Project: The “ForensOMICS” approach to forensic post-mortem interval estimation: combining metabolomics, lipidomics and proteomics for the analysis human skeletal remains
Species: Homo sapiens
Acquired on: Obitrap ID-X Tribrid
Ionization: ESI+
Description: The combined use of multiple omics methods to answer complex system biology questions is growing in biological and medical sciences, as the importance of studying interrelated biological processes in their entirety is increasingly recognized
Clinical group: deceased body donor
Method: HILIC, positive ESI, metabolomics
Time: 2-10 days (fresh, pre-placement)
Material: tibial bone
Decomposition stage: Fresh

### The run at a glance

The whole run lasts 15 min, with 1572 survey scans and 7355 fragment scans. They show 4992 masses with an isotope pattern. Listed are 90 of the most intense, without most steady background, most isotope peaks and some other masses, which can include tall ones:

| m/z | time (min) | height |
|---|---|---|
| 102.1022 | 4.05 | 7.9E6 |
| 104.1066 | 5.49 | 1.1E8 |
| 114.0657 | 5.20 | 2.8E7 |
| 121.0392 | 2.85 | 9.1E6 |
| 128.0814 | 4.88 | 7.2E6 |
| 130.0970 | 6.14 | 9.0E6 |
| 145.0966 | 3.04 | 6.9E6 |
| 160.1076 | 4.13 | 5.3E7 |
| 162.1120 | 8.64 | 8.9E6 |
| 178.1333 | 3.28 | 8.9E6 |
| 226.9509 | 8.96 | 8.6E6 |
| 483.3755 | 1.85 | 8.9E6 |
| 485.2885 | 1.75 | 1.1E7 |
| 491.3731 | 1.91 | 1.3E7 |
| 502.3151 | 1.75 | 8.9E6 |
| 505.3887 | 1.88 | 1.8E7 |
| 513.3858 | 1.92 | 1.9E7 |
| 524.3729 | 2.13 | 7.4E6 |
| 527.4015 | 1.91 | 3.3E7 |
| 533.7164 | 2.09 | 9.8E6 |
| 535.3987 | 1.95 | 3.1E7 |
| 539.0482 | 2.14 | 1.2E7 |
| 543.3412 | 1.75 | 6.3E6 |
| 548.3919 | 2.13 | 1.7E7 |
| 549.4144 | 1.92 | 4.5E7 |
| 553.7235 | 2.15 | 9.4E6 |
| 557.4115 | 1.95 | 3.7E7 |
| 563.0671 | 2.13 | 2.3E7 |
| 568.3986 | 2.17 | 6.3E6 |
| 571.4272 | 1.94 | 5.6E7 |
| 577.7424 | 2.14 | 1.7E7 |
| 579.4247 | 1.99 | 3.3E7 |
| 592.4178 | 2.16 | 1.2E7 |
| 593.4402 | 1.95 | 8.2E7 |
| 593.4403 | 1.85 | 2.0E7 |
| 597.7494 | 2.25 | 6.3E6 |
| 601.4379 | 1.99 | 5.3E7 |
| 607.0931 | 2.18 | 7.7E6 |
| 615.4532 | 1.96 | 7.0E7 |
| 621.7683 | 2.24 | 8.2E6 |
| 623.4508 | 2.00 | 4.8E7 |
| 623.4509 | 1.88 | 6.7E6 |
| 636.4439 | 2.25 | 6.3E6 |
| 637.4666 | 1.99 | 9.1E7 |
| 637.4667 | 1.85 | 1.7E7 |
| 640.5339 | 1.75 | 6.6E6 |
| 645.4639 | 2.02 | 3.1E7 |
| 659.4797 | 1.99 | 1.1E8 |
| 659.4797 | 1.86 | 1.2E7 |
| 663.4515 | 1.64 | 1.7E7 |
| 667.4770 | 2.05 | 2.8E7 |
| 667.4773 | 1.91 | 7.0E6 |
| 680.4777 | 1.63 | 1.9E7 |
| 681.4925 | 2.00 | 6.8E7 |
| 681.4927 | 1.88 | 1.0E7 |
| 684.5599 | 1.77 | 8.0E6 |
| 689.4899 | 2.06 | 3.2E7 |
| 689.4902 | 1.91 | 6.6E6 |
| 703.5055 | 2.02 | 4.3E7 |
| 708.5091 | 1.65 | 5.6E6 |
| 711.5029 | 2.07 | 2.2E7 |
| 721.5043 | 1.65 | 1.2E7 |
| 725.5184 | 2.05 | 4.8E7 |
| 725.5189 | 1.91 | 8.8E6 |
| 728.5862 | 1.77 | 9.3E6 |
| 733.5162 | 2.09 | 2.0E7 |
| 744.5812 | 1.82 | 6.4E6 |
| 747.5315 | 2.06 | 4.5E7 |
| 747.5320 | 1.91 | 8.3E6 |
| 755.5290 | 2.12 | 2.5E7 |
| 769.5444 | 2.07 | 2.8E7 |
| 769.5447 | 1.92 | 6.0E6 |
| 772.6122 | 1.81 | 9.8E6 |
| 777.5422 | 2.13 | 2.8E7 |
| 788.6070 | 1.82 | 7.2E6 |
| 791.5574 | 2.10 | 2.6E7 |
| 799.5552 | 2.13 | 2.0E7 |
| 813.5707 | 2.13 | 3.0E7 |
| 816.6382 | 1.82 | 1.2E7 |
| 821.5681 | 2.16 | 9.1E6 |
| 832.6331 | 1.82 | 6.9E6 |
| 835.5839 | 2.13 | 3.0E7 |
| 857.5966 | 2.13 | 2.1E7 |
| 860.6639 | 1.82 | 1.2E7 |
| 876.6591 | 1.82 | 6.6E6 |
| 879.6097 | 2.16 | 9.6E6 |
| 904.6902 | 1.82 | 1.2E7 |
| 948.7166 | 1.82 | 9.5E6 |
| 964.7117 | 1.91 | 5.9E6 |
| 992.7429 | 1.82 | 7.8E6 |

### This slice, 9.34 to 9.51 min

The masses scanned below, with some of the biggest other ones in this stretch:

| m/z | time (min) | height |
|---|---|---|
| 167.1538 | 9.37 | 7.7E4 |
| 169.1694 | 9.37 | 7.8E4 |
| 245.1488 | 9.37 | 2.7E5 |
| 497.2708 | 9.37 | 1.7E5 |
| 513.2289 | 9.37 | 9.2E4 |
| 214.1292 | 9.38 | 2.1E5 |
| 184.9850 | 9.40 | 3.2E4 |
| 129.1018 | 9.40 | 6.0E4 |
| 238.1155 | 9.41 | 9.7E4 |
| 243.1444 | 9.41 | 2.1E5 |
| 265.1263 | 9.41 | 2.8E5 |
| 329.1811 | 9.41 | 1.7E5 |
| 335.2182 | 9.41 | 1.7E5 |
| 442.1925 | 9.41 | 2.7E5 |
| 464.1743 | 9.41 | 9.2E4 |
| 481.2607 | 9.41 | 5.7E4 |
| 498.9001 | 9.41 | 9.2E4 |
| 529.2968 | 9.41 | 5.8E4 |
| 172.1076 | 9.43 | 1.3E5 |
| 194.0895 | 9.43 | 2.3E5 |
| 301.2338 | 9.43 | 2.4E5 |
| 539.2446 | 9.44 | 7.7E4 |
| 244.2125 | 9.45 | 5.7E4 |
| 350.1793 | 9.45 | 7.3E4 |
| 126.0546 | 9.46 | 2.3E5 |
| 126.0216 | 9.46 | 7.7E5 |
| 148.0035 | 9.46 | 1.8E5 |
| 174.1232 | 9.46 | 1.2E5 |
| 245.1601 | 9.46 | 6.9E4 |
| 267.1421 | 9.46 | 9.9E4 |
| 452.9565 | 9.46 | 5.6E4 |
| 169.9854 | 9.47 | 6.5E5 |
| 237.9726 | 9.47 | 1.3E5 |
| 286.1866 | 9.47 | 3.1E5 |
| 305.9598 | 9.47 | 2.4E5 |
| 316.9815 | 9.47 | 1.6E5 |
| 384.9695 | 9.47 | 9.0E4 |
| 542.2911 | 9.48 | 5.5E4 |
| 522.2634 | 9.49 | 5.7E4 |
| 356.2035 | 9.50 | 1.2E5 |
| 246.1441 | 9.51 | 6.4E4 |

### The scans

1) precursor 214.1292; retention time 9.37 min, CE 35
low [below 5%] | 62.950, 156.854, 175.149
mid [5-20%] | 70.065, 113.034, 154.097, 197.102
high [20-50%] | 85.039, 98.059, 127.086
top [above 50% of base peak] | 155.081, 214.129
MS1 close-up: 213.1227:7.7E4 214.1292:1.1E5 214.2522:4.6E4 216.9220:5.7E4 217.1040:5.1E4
Fragments: 155.081 C7H11N2O2+, 127.086 C6H11N2O+. C8H16N5O2+; most likely C8H15N5O2 as [M+H]+. No structure assigned. Class: Carboxylic acids and derivatives.
Structure candidates for C8H15N5O2 [M+H]+, most likely first:
0.46 2-[3-[(2S)-3,6-dioxopiperazin-2-yl]propyl]guanidine, NC(N)=NCCCC1NC(=O)CNC1=O
0.54 something else

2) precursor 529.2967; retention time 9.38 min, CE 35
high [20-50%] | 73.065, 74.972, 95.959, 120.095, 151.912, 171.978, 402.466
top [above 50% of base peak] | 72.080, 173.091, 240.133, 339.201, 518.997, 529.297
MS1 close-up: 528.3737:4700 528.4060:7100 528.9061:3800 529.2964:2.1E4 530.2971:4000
C23H41N6O8+; most likely C23H40N6O8 as [M+H]+. No structure assigned. A better scan would help confirm this.

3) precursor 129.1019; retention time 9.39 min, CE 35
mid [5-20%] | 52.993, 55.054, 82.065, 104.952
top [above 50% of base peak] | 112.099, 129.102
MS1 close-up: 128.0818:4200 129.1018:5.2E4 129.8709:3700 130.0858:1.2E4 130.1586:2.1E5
Assigned ions: 82.065 C5H8N+, 55.054 C4H7+. C6H13N2O+; most likely C6H12N2O as [M+H]+. No structure assigned.
Structure candidates for C6H12N2O [M+H]+, most likely first:
0.15 1-hydroxy-3,3a,4,5,6,6a-hexahydro-2H-pyrrolo[2,3-c]pyrrole, ON1CCC2CNCC21
0.08 N-(3,4,5,6-tetrahydro-2H-azepin-7-yl)hydroxylamine, ONC1=NCCCCC1
0.06 1-oxido-4-aza-1-azoniabicyclo[3.2.1]octane, [O-][N+]12CCNC(CC1)C2
0.71 something else

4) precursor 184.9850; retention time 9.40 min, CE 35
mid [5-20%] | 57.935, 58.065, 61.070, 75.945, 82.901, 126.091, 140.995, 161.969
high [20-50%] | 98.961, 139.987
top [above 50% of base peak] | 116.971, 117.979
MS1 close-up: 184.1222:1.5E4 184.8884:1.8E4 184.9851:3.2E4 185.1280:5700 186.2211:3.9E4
Reads as inorganic or metal-containing ion.

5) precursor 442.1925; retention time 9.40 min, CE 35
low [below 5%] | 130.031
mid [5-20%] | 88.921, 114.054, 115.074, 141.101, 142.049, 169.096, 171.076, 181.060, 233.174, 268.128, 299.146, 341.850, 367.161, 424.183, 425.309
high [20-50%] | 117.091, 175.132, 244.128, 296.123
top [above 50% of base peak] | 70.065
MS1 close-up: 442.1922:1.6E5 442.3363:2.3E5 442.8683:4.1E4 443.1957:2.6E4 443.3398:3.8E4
Reads as metal adduct ion. The spectrum may be mixed.

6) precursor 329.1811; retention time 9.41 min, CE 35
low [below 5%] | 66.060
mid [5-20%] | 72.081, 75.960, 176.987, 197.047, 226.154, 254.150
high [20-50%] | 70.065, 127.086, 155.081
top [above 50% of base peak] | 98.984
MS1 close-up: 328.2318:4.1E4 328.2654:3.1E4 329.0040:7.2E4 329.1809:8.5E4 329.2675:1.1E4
C14H25N4O5+; most likely C14H24N4O5 as [M+H]+. No structure assigned. Class: Polypeptides. The spectrum may be mixed.
Structure candidates for C14H24N4O5 [M+H]+, most likely first:
0.19 CC(C)C(NC(=O)C1CCCN1C(=O)CN)C(=O)NCC(=O)O (in silico)
0.81 something else

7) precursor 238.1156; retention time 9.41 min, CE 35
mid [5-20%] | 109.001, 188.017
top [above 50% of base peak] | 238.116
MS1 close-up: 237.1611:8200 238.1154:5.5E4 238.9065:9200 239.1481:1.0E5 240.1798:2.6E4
Composition C9H17N3NaO3+; not identified further. Another ion of the same compound would help confirm this.

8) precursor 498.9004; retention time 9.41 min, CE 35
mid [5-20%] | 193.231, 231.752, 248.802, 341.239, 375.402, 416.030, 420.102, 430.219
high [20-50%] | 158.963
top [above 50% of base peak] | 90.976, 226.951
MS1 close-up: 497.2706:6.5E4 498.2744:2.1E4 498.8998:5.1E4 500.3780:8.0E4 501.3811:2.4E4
Reads as salt cluster ion.

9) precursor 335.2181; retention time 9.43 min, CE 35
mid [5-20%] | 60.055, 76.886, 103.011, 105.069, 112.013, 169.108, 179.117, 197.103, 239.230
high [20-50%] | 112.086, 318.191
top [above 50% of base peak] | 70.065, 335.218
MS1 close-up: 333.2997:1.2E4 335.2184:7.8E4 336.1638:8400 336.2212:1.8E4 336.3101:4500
C16H27N6O2+; most likely C16H26N6O2 as [M+H]+. No structure assigned. Class: Carboxylic acids and derivatives.
Structure candidates for C16H26N6O2 [M+H]+, most likely first:
0.22 NC(N)=NCCCC(N)C(=O)NCC(=O)NCCc1ccccc1 (in silico)
0.78 something else

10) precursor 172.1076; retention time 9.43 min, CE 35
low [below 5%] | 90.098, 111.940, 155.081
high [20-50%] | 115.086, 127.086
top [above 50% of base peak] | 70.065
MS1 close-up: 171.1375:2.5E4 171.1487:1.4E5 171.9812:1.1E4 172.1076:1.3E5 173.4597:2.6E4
Peaks explained: 127.086 C6H11N2O+, 115.086 C5H11N2O+, 70.065 C4H8N+. C7H14N3O2+; most likely C7H13N3O2 as [M+H]+. No structure assigned. Class: Carboxylic acids and derivatives.
Structure candidates for C7H13N3O2 [M+H]+, most likely first:
0.25 1-(2-aminoacetyl)pyrrolidine-2-carboxamide, NCC(=O)N1CCCC1C(N)=O
0.03 N-(2-aminoacetyl)pyrrolidine-2-carboxamide, NCC(=O)NC(=O)C1CCCN1
0.72 something else

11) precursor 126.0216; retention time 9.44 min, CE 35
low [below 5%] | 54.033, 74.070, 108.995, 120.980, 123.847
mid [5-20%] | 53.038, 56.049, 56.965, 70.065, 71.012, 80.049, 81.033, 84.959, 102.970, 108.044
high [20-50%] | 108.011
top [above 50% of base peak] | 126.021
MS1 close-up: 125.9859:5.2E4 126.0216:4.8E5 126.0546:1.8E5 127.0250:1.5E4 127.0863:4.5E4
Assigned ions: 108.995 C2H5O3S+, 108.011 C2H6NO2S+. [M+H]+ of C2H7NO3S, probably Taurine, NCCS(=O)(=O)O.

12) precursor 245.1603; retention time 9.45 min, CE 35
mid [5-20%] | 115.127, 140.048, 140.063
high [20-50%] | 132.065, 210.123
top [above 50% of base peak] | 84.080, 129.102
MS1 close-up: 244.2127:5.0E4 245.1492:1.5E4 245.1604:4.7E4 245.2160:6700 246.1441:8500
Fragments: 210.123 C10H16N3O2+, 132.065 C5H10NO3+, 129.102 C6H13N2O+, 84.080 C5H10N+. Tentative composition C10H21N4O3+. Class: Carboxylic acids and derivatives.
Structure candidates for C10H20N4O3 [M+H]+, most likely first:
0.07 NCCCCC(N)C(=O)NC(C=O)CC(N)=O (in silico)
0.06 2,6-diamino-N-[2-oxo-2-(2-oxoethylamino)ethyl]hexanamide, NCCCCC(N)C(=O)NCC(=O)NCC=O
0.87 something else

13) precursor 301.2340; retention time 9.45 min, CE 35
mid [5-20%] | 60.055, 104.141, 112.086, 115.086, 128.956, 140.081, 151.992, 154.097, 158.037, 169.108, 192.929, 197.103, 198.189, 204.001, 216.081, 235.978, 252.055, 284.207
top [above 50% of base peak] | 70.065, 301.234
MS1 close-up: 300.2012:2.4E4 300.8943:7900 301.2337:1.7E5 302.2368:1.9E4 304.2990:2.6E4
C13H29N6O2+; most likely C13H28N6O2 as [M+H]+. No structure assigned. Class: Carboxylic acids and derivatives.
Structure candidates for C13H28N6O2 [M+H]+, most likely first:
0.09 CC(C)CCNC(=O)CNC(=O)C(N)CCCN=C(N)N (in silico)
0.08 CCC(C)CNC(=O)CNC(=O)C(N)CCCN=C(N)N (in silico)
0.83 something else

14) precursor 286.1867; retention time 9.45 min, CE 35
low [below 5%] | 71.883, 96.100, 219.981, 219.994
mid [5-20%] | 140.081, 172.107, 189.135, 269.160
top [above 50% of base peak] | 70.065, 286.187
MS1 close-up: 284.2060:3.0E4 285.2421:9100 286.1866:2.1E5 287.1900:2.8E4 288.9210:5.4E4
Peaks explained: 269.160 C12H21N4O3+, 189.135 C7H17N4O2+, 172.107 C7H14N3O2+, 140.081 C6H10N3O+, 70.065 C4H8N+. C12H24N5O3+; most likely C12H23N5O3 as [M+H]+. No structure assigned. Class: Carboxylic acids and derivatives.

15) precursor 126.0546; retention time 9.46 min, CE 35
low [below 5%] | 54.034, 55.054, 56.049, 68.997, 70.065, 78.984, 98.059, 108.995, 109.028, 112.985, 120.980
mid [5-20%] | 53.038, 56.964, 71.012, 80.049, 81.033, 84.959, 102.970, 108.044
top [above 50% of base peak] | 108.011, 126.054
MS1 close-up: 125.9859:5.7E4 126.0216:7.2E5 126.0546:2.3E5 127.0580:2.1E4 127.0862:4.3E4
C6H8NO2+; most likely C6H7NO2 as [M+H]+. No structure assigned. The spectrum may be mixed.

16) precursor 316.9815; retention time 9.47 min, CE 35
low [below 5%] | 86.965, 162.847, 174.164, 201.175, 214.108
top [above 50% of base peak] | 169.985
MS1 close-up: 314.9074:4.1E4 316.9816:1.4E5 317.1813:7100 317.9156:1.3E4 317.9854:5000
Reads as inorganic or metal-containing ion.

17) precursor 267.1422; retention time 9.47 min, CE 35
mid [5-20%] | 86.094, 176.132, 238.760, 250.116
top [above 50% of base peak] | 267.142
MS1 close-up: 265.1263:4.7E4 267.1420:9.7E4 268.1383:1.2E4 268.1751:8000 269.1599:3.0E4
Tentative composition C10H20N4NaO3+. Another ion of the same compound would help confirm this.

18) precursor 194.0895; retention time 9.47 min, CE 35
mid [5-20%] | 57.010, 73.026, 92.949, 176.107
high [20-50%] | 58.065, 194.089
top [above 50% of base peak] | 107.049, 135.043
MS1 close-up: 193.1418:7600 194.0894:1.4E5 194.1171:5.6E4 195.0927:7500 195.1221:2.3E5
Elutes with scan 10, and together they fit one molecule, C7H13N3O2, as [M+H]+ there and [M+Na]+ here. That would make the ion C7H13N3NaO2+.

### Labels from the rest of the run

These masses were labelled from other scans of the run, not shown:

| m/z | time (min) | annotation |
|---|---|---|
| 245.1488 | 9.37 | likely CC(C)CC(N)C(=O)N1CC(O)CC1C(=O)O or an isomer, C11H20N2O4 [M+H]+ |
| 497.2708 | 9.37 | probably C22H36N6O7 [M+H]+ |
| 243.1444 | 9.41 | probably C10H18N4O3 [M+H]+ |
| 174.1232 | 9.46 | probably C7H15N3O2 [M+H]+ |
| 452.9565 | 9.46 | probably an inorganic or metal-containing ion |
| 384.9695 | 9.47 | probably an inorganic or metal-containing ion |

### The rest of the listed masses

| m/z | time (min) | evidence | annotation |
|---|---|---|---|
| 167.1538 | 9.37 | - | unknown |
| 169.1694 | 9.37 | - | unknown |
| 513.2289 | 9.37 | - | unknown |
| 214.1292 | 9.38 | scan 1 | probably C8H15N5O2 [M+H]+ |
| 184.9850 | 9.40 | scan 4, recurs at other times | probably an inorganic or metal-containing ion (perhaps background, or a peak's tail) |
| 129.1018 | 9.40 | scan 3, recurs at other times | probably C6H12N2O [M+H]+ (perhaps background, or a peak's tail) |
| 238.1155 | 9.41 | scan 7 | probably C9H17N3NaO3+ |
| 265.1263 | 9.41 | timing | probably [M+Na]+ of the molecule that gives 243.1444 (C10H18N4O3) |
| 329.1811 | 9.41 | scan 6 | probably C14H24N4O5 [M+H]+ (the spectrum may be mixed) |
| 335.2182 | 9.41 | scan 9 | probably C16H26N6O2 [M+H]+ |
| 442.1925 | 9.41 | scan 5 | probably a metal adduct ion |
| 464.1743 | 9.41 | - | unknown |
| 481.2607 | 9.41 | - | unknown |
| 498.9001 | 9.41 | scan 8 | probably a salt cluster ion |
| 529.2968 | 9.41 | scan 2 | probably C23H40N6O8 [M+H]+ |
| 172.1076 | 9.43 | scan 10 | probably C7H13N3O2 [M+H]+ |
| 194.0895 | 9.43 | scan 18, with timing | probably [M+Na]+ of the molecule that gives 172.1076 (C7H13N3O2) |
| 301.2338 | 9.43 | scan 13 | probably C13H28N6O2 [M+H]+ |
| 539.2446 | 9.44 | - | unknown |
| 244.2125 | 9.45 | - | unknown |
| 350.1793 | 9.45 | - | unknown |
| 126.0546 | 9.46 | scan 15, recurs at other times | probably C6H7NO2 [M+H]+ (the spectrum may be mixed) (perhaps background, or a peak's tail) |
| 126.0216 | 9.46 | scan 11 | likely Taurine, C2H7NO3S [M+H]+ |
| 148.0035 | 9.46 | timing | probably [M+Na]+ of the molecule that gives 126.0216 (likely Taurine) |
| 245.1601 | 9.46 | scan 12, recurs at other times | tentatively C10H21N4O3+ (perhaps background, or a peak's tail) |
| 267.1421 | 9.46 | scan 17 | tentatively C10H20N4NaO3+ |
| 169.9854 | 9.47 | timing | probably [M+2Na-H]+ of the molecule that gives 126.0216 (likely Taurine) |
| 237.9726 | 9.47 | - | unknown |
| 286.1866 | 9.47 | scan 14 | probably C12H23N5O3 [M+H]+ |
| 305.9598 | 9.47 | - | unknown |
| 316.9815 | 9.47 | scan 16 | probably an inorganic or metal-containing ion |
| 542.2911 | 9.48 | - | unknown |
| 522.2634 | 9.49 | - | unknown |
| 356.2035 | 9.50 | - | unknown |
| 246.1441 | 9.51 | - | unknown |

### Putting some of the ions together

- At 9.41 min, 2 masses probably come from one molecule, C10H18N4O3: 243.1444 [M+H]+ and 265.1263 [M+Na]+.
- At 9.43 min, 2 masses probably come from one molecule, C7H13N3O2: 172.1076 [M+H]+ and 194.0895 [M+Na]+.
- At 9.46 min, 3 masses probably come from one molecule, likely Taurine (C2H7NO3S): 126.0216 [M+H]+, 148.0035 [M+Na]+ and 169.9854 [M+2Na-H]+.